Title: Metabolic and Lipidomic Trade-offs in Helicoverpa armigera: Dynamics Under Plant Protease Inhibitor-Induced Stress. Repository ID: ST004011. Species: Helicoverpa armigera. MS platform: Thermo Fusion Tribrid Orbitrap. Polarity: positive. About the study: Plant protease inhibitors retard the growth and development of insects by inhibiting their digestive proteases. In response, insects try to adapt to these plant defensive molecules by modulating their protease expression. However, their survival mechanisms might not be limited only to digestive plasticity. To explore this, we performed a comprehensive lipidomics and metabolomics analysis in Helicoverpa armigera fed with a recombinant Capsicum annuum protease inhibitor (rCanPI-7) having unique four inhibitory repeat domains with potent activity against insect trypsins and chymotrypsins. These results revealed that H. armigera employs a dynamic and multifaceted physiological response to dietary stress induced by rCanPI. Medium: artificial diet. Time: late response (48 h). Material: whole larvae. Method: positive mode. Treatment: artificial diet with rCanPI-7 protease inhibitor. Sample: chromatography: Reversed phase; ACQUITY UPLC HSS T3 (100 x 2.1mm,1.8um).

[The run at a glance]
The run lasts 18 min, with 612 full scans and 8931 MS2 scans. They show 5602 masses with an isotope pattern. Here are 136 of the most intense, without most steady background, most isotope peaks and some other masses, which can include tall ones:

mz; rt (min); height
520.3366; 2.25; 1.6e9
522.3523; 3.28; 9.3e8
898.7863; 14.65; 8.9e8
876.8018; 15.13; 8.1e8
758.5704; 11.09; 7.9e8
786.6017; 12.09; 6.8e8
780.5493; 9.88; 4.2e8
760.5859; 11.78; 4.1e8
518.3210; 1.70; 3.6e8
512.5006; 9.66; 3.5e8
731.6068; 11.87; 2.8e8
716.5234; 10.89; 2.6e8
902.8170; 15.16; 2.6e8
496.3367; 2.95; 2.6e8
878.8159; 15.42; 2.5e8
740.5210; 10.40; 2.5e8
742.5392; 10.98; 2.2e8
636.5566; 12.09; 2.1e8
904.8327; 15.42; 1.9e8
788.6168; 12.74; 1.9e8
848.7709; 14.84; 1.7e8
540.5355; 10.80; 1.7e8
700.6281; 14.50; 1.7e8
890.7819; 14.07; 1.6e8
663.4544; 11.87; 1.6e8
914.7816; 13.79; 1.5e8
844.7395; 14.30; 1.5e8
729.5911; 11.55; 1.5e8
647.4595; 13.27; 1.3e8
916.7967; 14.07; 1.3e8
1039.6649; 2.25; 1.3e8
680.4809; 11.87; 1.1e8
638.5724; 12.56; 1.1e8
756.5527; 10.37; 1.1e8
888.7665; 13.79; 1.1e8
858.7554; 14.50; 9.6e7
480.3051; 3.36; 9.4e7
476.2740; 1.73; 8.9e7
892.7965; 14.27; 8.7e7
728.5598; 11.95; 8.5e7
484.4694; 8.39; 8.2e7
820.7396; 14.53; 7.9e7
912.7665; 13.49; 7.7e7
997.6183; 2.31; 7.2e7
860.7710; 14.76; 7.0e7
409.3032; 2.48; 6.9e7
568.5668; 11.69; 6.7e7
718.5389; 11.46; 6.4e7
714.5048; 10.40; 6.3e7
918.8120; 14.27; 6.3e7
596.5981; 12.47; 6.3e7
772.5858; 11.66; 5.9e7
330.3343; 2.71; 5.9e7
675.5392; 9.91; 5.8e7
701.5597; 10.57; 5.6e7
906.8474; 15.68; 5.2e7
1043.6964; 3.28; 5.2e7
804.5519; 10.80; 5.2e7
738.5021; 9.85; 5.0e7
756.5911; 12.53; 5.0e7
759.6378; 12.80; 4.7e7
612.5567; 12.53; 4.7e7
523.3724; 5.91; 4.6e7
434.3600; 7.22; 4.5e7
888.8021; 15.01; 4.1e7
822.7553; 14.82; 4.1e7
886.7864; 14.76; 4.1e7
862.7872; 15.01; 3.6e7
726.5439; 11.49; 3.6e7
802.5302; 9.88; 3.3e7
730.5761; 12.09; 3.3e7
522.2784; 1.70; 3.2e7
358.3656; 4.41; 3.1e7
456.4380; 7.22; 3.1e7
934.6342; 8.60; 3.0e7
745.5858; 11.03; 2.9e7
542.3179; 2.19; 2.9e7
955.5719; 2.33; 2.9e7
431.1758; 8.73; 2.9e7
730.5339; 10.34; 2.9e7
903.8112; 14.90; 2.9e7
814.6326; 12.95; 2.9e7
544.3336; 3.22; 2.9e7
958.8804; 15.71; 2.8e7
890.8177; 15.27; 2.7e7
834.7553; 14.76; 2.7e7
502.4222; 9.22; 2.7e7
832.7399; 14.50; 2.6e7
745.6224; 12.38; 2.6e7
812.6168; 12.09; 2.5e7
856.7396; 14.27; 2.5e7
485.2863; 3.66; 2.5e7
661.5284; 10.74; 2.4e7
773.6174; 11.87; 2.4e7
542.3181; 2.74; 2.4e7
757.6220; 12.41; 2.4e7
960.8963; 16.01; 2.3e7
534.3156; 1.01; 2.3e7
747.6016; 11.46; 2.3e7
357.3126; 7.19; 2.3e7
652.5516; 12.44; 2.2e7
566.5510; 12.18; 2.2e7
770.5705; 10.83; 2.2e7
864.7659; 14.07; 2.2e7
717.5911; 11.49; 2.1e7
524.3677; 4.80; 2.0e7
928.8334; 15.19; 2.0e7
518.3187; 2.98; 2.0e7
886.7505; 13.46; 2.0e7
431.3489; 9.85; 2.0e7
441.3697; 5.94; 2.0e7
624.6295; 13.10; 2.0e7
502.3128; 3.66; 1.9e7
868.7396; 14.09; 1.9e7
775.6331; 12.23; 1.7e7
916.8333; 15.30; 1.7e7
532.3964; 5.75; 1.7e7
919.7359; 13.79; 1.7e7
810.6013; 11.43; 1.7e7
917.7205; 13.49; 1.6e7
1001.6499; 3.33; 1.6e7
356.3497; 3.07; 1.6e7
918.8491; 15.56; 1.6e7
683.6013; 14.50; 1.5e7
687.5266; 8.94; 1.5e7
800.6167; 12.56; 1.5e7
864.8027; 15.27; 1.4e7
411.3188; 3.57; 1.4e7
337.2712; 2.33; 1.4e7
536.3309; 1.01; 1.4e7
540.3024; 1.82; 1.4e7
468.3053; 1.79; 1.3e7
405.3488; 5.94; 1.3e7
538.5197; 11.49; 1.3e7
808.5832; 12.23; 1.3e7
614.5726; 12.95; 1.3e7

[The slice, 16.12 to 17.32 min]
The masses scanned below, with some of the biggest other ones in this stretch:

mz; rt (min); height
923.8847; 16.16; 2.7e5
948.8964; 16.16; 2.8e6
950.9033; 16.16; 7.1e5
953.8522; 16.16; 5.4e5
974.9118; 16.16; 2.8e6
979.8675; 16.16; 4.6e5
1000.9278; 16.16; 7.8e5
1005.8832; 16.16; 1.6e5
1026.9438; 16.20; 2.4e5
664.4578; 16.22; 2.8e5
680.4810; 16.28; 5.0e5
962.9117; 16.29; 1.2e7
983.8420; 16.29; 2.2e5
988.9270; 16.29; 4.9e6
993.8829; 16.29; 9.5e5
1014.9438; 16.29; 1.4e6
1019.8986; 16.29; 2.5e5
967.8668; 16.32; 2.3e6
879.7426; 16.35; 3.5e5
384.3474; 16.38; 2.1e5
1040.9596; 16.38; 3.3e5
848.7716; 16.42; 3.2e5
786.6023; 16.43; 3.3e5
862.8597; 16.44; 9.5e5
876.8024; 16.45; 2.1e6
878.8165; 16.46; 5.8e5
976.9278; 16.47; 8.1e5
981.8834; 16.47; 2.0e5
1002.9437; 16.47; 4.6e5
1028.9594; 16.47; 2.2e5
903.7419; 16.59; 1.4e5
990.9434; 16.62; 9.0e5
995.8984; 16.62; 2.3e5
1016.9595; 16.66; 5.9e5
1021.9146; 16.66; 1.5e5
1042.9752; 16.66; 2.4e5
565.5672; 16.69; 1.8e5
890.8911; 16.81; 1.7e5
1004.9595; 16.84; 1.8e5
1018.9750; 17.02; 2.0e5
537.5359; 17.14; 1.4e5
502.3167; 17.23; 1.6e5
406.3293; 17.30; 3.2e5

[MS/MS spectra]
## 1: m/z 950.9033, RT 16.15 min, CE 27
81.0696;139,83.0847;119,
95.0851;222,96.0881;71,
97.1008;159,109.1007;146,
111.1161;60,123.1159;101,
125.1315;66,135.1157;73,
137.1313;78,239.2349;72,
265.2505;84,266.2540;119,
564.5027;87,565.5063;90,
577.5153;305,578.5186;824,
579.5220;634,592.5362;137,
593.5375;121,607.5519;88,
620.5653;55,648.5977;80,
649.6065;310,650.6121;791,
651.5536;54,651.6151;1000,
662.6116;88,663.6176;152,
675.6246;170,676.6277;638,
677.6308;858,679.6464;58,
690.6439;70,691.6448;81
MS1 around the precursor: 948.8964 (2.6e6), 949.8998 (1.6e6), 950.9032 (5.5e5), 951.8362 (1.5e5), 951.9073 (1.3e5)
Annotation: Fragments with one fitting formula: 125.1315 C9H17+, 111.1161 C8H15+, 109.1007 C8H13+, 97.1008 C7H13+, 95.0851 C7H11+, 83.0847 C6H11+, 81.0696 C6H9+. No confident formula. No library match.

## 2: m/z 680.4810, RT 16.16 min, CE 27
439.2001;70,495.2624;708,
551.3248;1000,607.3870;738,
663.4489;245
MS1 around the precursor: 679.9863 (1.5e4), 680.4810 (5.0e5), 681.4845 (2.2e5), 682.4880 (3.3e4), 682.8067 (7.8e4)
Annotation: [M+NH4]+ of C42H63O4P; probably Tris(2,4-di-tert-butylphenyl)phosphate, CC(C)(C)c1ccc(OP(=O)(Oc2ccc(C(C)(C)C)cc2C(C)(C)C)Oc2ccc(C(C)(C)C)cc2C(C)(C)C)c(C(C)(C)C)c1 or a near isomer. Likely class: Organic phosphoric acids and derivatives.
Ranked candidates for C42H63O4P [M+NH4]+: Tris(2,4-di-tert-butylphenyl)phosphate, CC(C)(C)c1ccc(OP(=O)(Oc2ccc(C(C)(C)C)cc2C(C)(C)C)Oc2ccc(C(C)(C)C)cc2C(C)(C)C)c(C(C)(C)C)c1, p=0.41; tris(3,5-ditert-butylphenyl) phosphate, CC(C)(C)c1cc(OP(=O)(Oc2cc(C(C)(C)C)cc(C(C)(C)C)c2)Oc2cc(C(C)(C)C)cc(C(C)(C)C)c2)cc(C(C)(C)C)c1, p=0.04; other, p=0.55
Peak formulas, by exact mass: 439.2001: C26H32O4P+; 495.2624: C30H40O4P+ (loss of C12H27N); 551.3248: C34H48O4P+ (loss of C8H19N); 607.3870: C38H56O4P+ (loss of C4H11N); 663.4489: C42H64O4P+ (loss of NH3)

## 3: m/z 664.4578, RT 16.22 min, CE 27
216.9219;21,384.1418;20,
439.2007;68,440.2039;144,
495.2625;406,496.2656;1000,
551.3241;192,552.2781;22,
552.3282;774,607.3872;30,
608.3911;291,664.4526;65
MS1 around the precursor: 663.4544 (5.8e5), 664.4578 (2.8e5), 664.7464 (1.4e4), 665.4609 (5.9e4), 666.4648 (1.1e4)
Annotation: Composition C42H64O4P+; not identified further. The selected precursor is its M+1 isotope peak.

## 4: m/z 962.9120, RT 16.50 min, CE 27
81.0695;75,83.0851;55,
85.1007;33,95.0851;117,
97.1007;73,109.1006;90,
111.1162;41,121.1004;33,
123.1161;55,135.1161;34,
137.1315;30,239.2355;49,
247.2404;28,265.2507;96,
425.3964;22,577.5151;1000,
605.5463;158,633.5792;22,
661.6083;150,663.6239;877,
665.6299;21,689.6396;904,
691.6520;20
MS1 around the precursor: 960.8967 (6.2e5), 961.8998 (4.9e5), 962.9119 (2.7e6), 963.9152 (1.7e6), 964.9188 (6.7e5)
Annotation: triacylglycerol; TG 58:1; C61H116O6; [M+NH4]+.
Peak formulas, by exact mass: 81.0695: C6H9+; 83.0851: C6H11+; 95.0851: C7H11+; 97.1007: C7H13+; 109.1006: C8H13+; 111.1162: C8H15+; 123.1161: C9H15+; 239.2355: C16H31O+; 265.2507: C18H33O+; 577.5151: C37H69O4+; 605.5463: C39H73O4+; 661.6083: C43H81O4+; 663.6239: C43H83O4+; 689.6396: C45H85O4+

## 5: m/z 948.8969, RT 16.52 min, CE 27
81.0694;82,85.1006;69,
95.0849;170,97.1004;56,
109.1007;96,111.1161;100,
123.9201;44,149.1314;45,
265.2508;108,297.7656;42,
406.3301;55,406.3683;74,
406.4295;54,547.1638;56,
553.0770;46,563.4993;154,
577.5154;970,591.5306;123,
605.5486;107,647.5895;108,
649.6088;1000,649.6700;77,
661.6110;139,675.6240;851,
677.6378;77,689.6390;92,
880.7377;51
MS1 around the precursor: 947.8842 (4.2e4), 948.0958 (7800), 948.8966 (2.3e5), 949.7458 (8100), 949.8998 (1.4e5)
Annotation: Level 3: TG 57:1 | C60H114O6 | [M+NH4]+. Sum composition; the individual chains are not resolved.
Peak formulas, by exact mass: 81.0694: C6H9+; 85.1006: C6H13+; 95.0849: C7H11+; 97.1004: C7H13+; 109.1007: C8H13+; 111.1161: C8H15+; 149.1314: C11H17+; 265.2508: C18H33O+; 406.3301: C25H44NO3+; 406.3683: C26H48NO2+; 563.4993: C36H67O4+; 577.5154: C37H69O4+; 591.5306: C38H71O4+; 605.5486: C39H73O4+; 647.5895: C42H79O4+; 649.6088: C42H81O4+; 661.6110: C43H81O4+; 675.6240: C44H83O4+; 677.6378: C44H85O4+; 689.6390: C45H85O4+

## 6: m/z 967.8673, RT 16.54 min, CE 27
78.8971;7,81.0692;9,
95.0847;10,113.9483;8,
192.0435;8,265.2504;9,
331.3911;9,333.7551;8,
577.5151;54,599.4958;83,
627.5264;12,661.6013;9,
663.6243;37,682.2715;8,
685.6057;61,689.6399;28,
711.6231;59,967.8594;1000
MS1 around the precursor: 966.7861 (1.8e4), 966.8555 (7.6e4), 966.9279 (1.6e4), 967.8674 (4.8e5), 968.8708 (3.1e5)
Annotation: Appears at about the same time as scan 4, and the two masses fit one molecule, C61H116O6, as [M+NH4]+ there and [M+Na]+ here. That would make the ion C61H116NaO6+.
Peak formulas, by exact mass: 81.0692: C6H9+; 95.0847: C7H11+; 599.4958: C37H68NaO4+; 627.5264: C39H72NaO4+; 661.6013: C41H82NaO4+; 711.6231: C45H84NaO4+; 967.8594: precursor

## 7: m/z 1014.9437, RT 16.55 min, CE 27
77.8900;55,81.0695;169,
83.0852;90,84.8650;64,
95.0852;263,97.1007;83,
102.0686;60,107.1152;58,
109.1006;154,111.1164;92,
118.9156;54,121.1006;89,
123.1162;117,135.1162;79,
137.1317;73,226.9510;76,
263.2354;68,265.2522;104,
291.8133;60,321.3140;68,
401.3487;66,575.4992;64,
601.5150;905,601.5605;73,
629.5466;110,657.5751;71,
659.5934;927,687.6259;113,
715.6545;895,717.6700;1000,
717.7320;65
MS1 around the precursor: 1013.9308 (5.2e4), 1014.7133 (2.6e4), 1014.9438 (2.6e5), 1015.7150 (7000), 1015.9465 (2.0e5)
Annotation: [M+NH4]+ of TG 62:3, C65H120O6 (rule-based lipid annotation).
Peak formulas, by exact mass: 81.0695: C6H9+; 83.0852: C6H11+; 95.0852: C7H11+; 97.1007: C7H13+; 109.1006: C8H13+; 111.1164: C8H15+; 121.1006: C9H13+; 123.1162: C9H15+; 135.1162: C10H15+; 137.1317: C10H17+; 263.2354: C18H31O+; 265.2522: C18H33O+; 321.3140: C22H41O+; 575.4992: C37H67O4+; 601.5150: C39H69O4+; 629.5466: C41H73O4+; 657.5751: C43H77O4+; 659.5934: C43H79O4+; 687.6259: C45H83O4+; 715.6545: C47H87O4+; 717.6700: C47H89O4+

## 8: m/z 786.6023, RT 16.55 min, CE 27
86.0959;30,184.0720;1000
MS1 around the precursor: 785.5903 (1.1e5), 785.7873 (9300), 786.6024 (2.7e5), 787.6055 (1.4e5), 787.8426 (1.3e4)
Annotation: PC 36:2, C44H84NO8P, [M+H]+; phosphatidylcholine by its class-specific fragments.
Peak formulas, by exact mass: 184.0720: C5H15NO4P+

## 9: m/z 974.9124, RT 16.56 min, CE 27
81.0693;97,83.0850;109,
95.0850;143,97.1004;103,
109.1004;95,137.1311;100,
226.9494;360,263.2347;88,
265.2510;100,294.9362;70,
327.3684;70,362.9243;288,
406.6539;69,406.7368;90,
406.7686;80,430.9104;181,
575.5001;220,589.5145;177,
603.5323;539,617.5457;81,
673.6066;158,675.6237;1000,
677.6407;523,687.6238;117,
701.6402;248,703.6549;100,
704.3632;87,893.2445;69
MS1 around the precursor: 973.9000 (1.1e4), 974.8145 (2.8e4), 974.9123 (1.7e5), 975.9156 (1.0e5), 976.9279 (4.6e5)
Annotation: [M+NH4]+ of TG 59:2, C62H116O6 (rule-based lipid annotation). Only the total of carbons and double bonds is known.
Peak formulas, by exact mass: 81.0693: C6H9+; 83.0850: C6H11+; 95.0850: C7H11+; 97.1004: C7H13+; 109.1004: C8H13+; 137.1311: C10H17+; 263.2347: C18H31O+; 265.2510: C18H33O+; 575.5001: C37H67O4+; 589.5145: C38H69O4+; 603.5323: C39H71O4+; 617.5457: C40H73O4+; 673.6066: C44H81O4+; 675.6237: C44H83O4+; 677.6407: C44H85O4+; 687.6238: C45H83O4+; 701.6402: C46H85O4+; 703.6549: C46H87O4+

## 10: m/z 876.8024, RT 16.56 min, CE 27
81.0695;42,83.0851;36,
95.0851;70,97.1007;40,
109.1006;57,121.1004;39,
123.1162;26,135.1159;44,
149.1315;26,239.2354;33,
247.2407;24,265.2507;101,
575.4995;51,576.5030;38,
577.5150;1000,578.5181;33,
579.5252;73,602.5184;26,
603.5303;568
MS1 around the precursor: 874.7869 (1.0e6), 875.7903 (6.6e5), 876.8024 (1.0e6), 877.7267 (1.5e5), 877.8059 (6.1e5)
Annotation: triacylglycerol; TG 52:2; C55H102O6; [M+NH4]+.
Peak formulas, by exact mass: 81.0695: C6H9+; 95.0851: C7H11+; 97.1007: C7H13+; 109.1006: C8H13+; 135.1159: C10H15+; 265.2507: C18H33O+; 575.4995: C37H67O4+; 577.5150: C37H69O4+; 603.5303: C39H71O4+

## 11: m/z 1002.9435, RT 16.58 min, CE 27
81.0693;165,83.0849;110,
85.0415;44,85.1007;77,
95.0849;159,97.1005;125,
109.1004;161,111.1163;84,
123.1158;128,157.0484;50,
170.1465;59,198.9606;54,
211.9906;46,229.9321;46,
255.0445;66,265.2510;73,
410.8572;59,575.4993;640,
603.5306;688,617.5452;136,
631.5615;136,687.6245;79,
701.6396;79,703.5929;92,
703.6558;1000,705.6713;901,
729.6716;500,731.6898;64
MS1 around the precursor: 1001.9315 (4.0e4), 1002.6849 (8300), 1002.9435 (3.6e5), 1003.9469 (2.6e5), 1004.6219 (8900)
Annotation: Level 3: TG 61:2 | C64H120O6 | [M+NH4]+.
Peak formulas, by exact mass: 81.0693: C6H9+; 83.0849: C6H11+; 85.1007: C6H13+; 95.0849: C7H11+; 97.1005: C7H13+; 109.1004: C8H13+; 111.1163: C8H15+; 123.1158: C9H15+; 157.0484: C7H9O4+; 265.2510: C18H33O+; 575.4993: C37H67O4+; 603.5306: C39H71O4+; 617.5452: C40H73O4+; 631.5615: C41H75O4+; 687.6245: C45H83O4+; 701.6396: C46H85O4+; 703.6558: C46H87O4+; 705.6713: C46H89O4+; 729.6716: C48H89O4+; 731.6898: C48H91O4+

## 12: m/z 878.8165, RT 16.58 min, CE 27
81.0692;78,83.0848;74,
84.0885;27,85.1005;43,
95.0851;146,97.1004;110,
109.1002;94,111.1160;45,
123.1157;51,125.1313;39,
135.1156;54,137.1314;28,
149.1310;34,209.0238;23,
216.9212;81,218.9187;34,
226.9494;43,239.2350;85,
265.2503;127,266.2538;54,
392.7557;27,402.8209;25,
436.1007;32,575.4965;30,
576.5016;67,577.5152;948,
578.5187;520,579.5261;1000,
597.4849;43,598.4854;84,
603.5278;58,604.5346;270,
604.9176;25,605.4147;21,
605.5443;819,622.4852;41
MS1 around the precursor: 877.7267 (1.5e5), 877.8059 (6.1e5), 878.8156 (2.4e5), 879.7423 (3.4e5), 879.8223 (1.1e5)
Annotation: Level 3: TG 52:1 | C55H104O6 | [M+NH4]+. Only the total of carbons and double bonds is known.
Peak formulas, by exact mass: 81.0692: C6H9+; 83.0848: C6H11+; 85.1005: C6H13+; 95.0851: C7H11+; 97.1004: C7H13+; 109.1002: C8H13+; 111.1160: C8H15+; 123.1157: C9H15+; 135.1156: C10H15+; 239.2350: C16H31O+; 265.2503: C18H33O+; 577.5152: C37H69O4+; 579.5261: C37H71O4+; 605.5443: C39H73O4+

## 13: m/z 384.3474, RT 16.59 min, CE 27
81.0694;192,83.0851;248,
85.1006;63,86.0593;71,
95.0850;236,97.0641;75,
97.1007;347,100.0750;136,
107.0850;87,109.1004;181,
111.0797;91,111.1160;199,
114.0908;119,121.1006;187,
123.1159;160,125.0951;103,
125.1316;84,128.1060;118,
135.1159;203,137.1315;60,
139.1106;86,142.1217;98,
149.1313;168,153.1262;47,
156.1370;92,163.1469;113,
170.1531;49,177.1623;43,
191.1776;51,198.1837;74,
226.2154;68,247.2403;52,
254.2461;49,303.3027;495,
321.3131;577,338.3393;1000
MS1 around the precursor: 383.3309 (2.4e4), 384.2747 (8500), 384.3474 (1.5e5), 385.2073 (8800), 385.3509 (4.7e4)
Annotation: C23H46NO3+; most likely C23H45NO3 as [M+H]+. No structure assigned.
Peak formulas, by exact mass: 81.0694: C6H9+; 83.0851: C6H11+; 85.1006: C6H13+; 86.0593: C4H8NO+; 95.0850: C7H11+; 97.0641: C6H9O+; 97.1007: C7H13+; 100.0750: C5H10NO+; 107.0850: C8H11+; 109.1004: C8H13+; 111.0797: C7H11O+; 111.1160: C8H15+; 114.0908: C6H12NO+; 121.1006: C9H13+; 123.1159: C9H15+; 125.0951: C8H13O+; 125.1316: C9H17+; 128.1060: C7H14NO+; 135.1159: C10H15+; 137.1315: C10H17+; 139.1106: C9H15O+; 142.1217: C8H16NO+; 149.1313: C11H17+; 153.1262: C10H17O+; 156.1370: C9H18NO+; 163.1469: C12H19+; 170.1531: C10H20NO+; 177.1623: C13H21+; 191.1776: C14H23+; 198.1837: C12H24NO+ (loss of C11H22O2); 226.2154: C14H28NO+ (loss of C9H18O2); 254.2461: C16H32NO+ (loss of C7H14O2); 303.3027: C22H39+; 321.3131: C22H41O+ (loss of CH5NO2); 338.3393: C22H44NO+ (loss of CH2O2)

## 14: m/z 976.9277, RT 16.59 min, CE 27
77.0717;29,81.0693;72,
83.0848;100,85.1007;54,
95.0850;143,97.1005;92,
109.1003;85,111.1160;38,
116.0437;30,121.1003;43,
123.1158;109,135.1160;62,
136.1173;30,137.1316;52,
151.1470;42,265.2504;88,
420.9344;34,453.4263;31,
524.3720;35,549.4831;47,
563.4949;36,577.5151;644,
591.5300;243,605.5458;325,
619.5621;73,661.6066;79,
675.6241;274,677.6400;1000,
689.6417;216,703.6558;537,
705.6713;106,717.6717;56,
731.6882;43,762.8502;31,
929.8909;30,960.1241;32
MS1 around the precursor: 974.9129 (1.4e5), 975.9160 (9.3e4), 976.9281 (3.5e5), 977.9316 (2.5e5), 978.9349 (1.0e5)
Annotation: [M+NH4]+ of TG 59:1, C62H118O6 (rule-based lipid annotation). Sum composition; the individual chains are not resolved.
Peak formulas, by exact mass: 81.0693: C6H9+; 83.0848: C6H11+; 85.1007: C6H13+; 95.0850: C7H11+; 97.1005: C7H13+; 109.1003: C8H13+; 121.1003: C9H13+; 123.1158: C9H15+; 135.1160: C10H15+; 137.1316: C10H17+; 151.1470: C11H19+; 265.2504: C18H33O+; 549.4831: C35H65O4+; 577.5151: C37H69O4+; 591.5300: C38H71O4+; 605.5458: C39H73O4+; 619.5621: C40H75O4+; 661.6066: C43H81O4+; 675.6241: C44H83O4+; 677.6400: C44H85O4+; 689.6417: C45H85O4+; 703.6558: C46H87O4+; 705.6713: C46H89O4+; 717.6717: C47H89O4+; 731.6882: C48H91O4+

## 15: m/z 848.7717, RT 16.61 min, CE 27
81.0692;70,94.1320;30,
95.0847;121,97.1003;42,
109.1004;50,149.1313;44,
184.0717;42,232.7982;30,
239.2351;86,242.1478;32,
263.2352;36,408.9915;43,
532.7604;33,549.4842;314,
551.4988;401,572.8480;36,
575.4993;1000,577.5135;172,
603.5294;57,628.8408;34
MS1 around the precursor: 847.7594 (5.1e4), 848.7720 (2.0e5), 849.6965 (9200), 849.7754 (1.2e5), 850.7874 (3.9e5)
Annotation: Lipid: TG 50:2 (C53H98O6, [M+NH4]+).
Peak formulas, by exact mass: 81.0692: C6H9+; 95.0847: C7H11+; 97.1003: C7H13+; 109.1004: C8H13+; 149.1313: C11H17+; 239.2351: C16H31O+; 549.4842: C35H65O4+; 551.4988: C35H67O4+; 575.4993: C37H67O4+; 577.5135: C37H69O4+; 603.5294: C39H71O4+

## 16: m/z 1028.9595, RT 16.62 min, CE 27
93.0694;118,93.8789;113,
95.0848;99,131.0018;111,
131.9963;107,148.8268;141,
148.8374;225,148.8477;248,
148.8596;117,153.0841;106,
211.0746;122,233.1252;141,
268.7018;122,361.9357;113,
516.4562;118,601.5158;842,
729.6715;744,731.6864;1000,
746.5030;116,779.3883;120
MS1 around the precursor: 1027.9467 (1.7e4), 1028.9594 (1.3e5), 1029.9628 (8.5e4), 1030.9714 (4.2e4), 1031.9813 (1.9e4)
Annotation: C66H126NO6+; most likely C66H122O6 as [M+NH4]+. No structure assigned. Likely class: Glycerolipids.
Peak formulas, by exact mass: 93.0694: C7H9+; 95.0848: C7H11+; 211.0746: C14H11O2+; 601.5158: C39H69O4+; 729.6715: C48H89O4+; 731.6864: C48H91O4+

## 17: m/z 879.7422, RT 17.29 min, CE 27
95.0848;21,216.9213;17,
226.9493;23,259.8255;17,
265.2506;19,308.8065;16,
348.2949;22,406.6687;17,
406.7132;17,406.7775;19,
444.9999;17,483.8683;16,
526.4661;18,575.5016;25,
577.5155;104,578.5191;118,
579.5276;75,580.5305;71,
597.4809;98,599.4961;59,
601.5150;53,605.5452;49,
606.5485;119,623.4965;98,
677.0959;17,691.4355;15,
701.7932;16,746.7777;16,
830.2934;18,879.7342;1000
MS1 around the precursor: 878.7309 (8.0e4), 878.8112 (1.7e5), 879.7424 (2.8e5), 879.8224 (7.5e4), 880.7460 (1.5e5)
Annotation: C55H100NaO6+; most likely C55H100O6 as [M+Na]+. No structure assigned. Likely class: Glycerolipids. A better scan would help confirm this.
Peak formulas, by exact mass: 95.0848: C7H11+; 623.4965: C39H68NaO4+; 879.7342: precursor

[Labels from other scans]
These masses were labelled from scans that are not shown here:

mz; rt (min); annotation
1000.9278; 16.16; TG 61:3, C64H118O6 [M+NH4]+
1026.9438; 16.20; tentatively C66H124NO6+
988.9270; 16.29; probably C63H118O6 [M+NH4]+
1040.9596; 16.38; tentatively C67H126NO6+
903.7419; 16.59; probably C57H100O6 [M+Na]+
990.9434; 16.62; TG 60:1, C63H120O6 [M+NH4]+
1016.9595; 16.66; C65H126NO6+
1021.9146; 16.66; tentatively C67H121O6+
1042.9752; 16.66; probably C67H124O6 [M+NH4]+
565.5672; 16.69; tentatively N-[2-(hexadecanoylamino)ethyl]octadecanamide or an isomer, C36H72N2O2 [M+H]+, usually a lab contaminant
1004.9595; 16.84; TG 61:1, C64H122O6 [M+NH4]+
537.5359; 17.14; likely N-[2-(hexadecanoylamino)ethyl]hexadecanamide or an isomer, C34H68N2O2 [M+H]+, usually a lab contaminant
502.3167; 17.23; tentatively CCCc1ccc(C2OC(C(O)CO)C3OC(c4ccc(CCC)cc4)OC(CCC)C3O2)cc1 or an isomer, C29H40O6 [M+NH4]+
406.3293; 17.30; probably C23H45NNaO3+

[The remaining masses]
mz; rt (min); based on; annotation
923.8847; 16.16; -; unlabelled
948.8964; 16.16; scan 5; TG 57:1, C60H114O6 [M+NH4]+
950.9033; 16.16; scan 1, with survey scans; probably an isotope peak of 948.8964
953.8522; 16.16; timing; probably [M+Na]+ of the molecule that gives 948.8964 (TG 57:1)
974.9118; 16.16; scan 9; TG 59:2, C62H116O6 [M+NH4]+
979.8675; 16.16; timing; probably [M+Na]+ of the molecule that gives 974.9118 (TG 59:2)
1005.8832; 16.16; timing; probably [M+Na]+ of the molecule that gives 1000.9278 (TG 61:3)
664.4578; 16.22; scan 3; perhaps an isotope peak of C42H64O4P+
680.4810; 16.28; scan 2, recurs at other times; likely Tris(2,4-di-tert-butylphenyl)phosphate or an isomer, C42H63O4P [M+NH4]+, usually a lab contaminant (perhaps background, or a peak's tail)
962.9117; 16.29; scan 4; TG 58:1, C61H116O6 [M+NH4]+
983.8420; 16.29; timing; probably [M+K]+ of the molecule that gives 962.9117 (TG 58:1)
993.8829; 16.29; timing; probably [M+Na]+ of the molecule that gives 988.9270 (C63H118O6)
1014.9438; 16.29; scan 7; TG 62:3, C65H120O6 [M+NH4]+
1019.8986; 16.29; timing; probably [M+Na]+ of the molecule that gives 1014.9438 (TG 62:3)
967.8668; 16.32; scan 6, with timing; probably [M+Na]+ of the molecule that gives 962.9117 (TG 58:1)
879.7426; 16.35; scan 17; probably C55H100O6 [M+Na]+
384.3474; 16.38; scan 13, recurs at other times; probably C23H45NO3 [M+H]+ (perhaps background, or a peak's tail)
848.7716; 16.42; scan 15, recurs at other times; TG 50:2, C53H98O6 [M+NH4]+ (perhaps background, or a peak's tail)
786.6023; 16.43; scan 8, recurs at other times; PC 36:2, C44H84NO8P [M+H]+ (perhaps background, or a peak's tail)
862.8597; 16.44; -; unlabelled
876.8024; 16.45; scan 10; TG 52:2, C55H102O6 [M+NH4]+
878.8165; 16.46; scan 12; TG 52:1, C55H104O6 [M+NH4]+
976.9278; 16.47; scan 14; TG 59:1, C62H118O6 [M+NH4]+
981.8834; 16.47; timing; probably [M+Na]+ of the molecule that gives 976.9278 (TG 59:1)
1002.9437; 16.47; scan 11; TG 61:2, C64H120O6 [M+NH4]+
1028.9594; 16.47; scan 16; probably C66H122O6 [M+NH4]+
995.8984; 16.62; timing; probably [M+Na]+ of the molecule that gives 990.9434 (TG 60:1)
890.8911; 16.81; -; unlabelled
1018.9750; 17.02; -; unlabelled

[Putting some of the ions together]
- At 16.16 min, 2 masses probably come from one molecule, TG 59:2 (C62H116O6): 974.9118 [M+NH4]+ and 979.8675 [M+Na]+.
- At 16.16 min, 2 masses probably come from one molecule, TG 57:1 (C60H114O6): 948.8964 [M+NH4]+ and 953.8522 [M+Na]+.
- At 16.16 min, 2 masses probably come from one molecule, TG 61:3 (C64H118O6): 1000.9278 [M+NH4]+ and 1005.8832 [M+Na]+.
- At 16.29 min, 3 masses probably come from one molecule, TG 58:1 (C61H116O6): 962.9117 [M+NH4]+, 967.8668 [M+Na]+ and 983.8420 [M+K]+.
- At 16.29 min, 2 masses probably come from one molecule, TG 62:3 (C65H120O6): 1014.9438 [M+NH4]+ and 1019.8986 [M+Na]+.
- At 16.29 min, 2 masses probably come from one molecule, C63H118O6: 988.9270 [M+NH4]+ and 993.8829 [M+Na]+.
- At 16.47 min, 2 masses probably come from one molecule, TG 59:1 (C62H118O6): 976.9278 [M+NH4]+ and 981.8834 [M+Na]+.
- At 16.62 min, 2 masses probably come from one molecule, TG 60:1 (C63H120O6): 990.9434 [M+NH4]+ and 995.8984 [M+Na]+.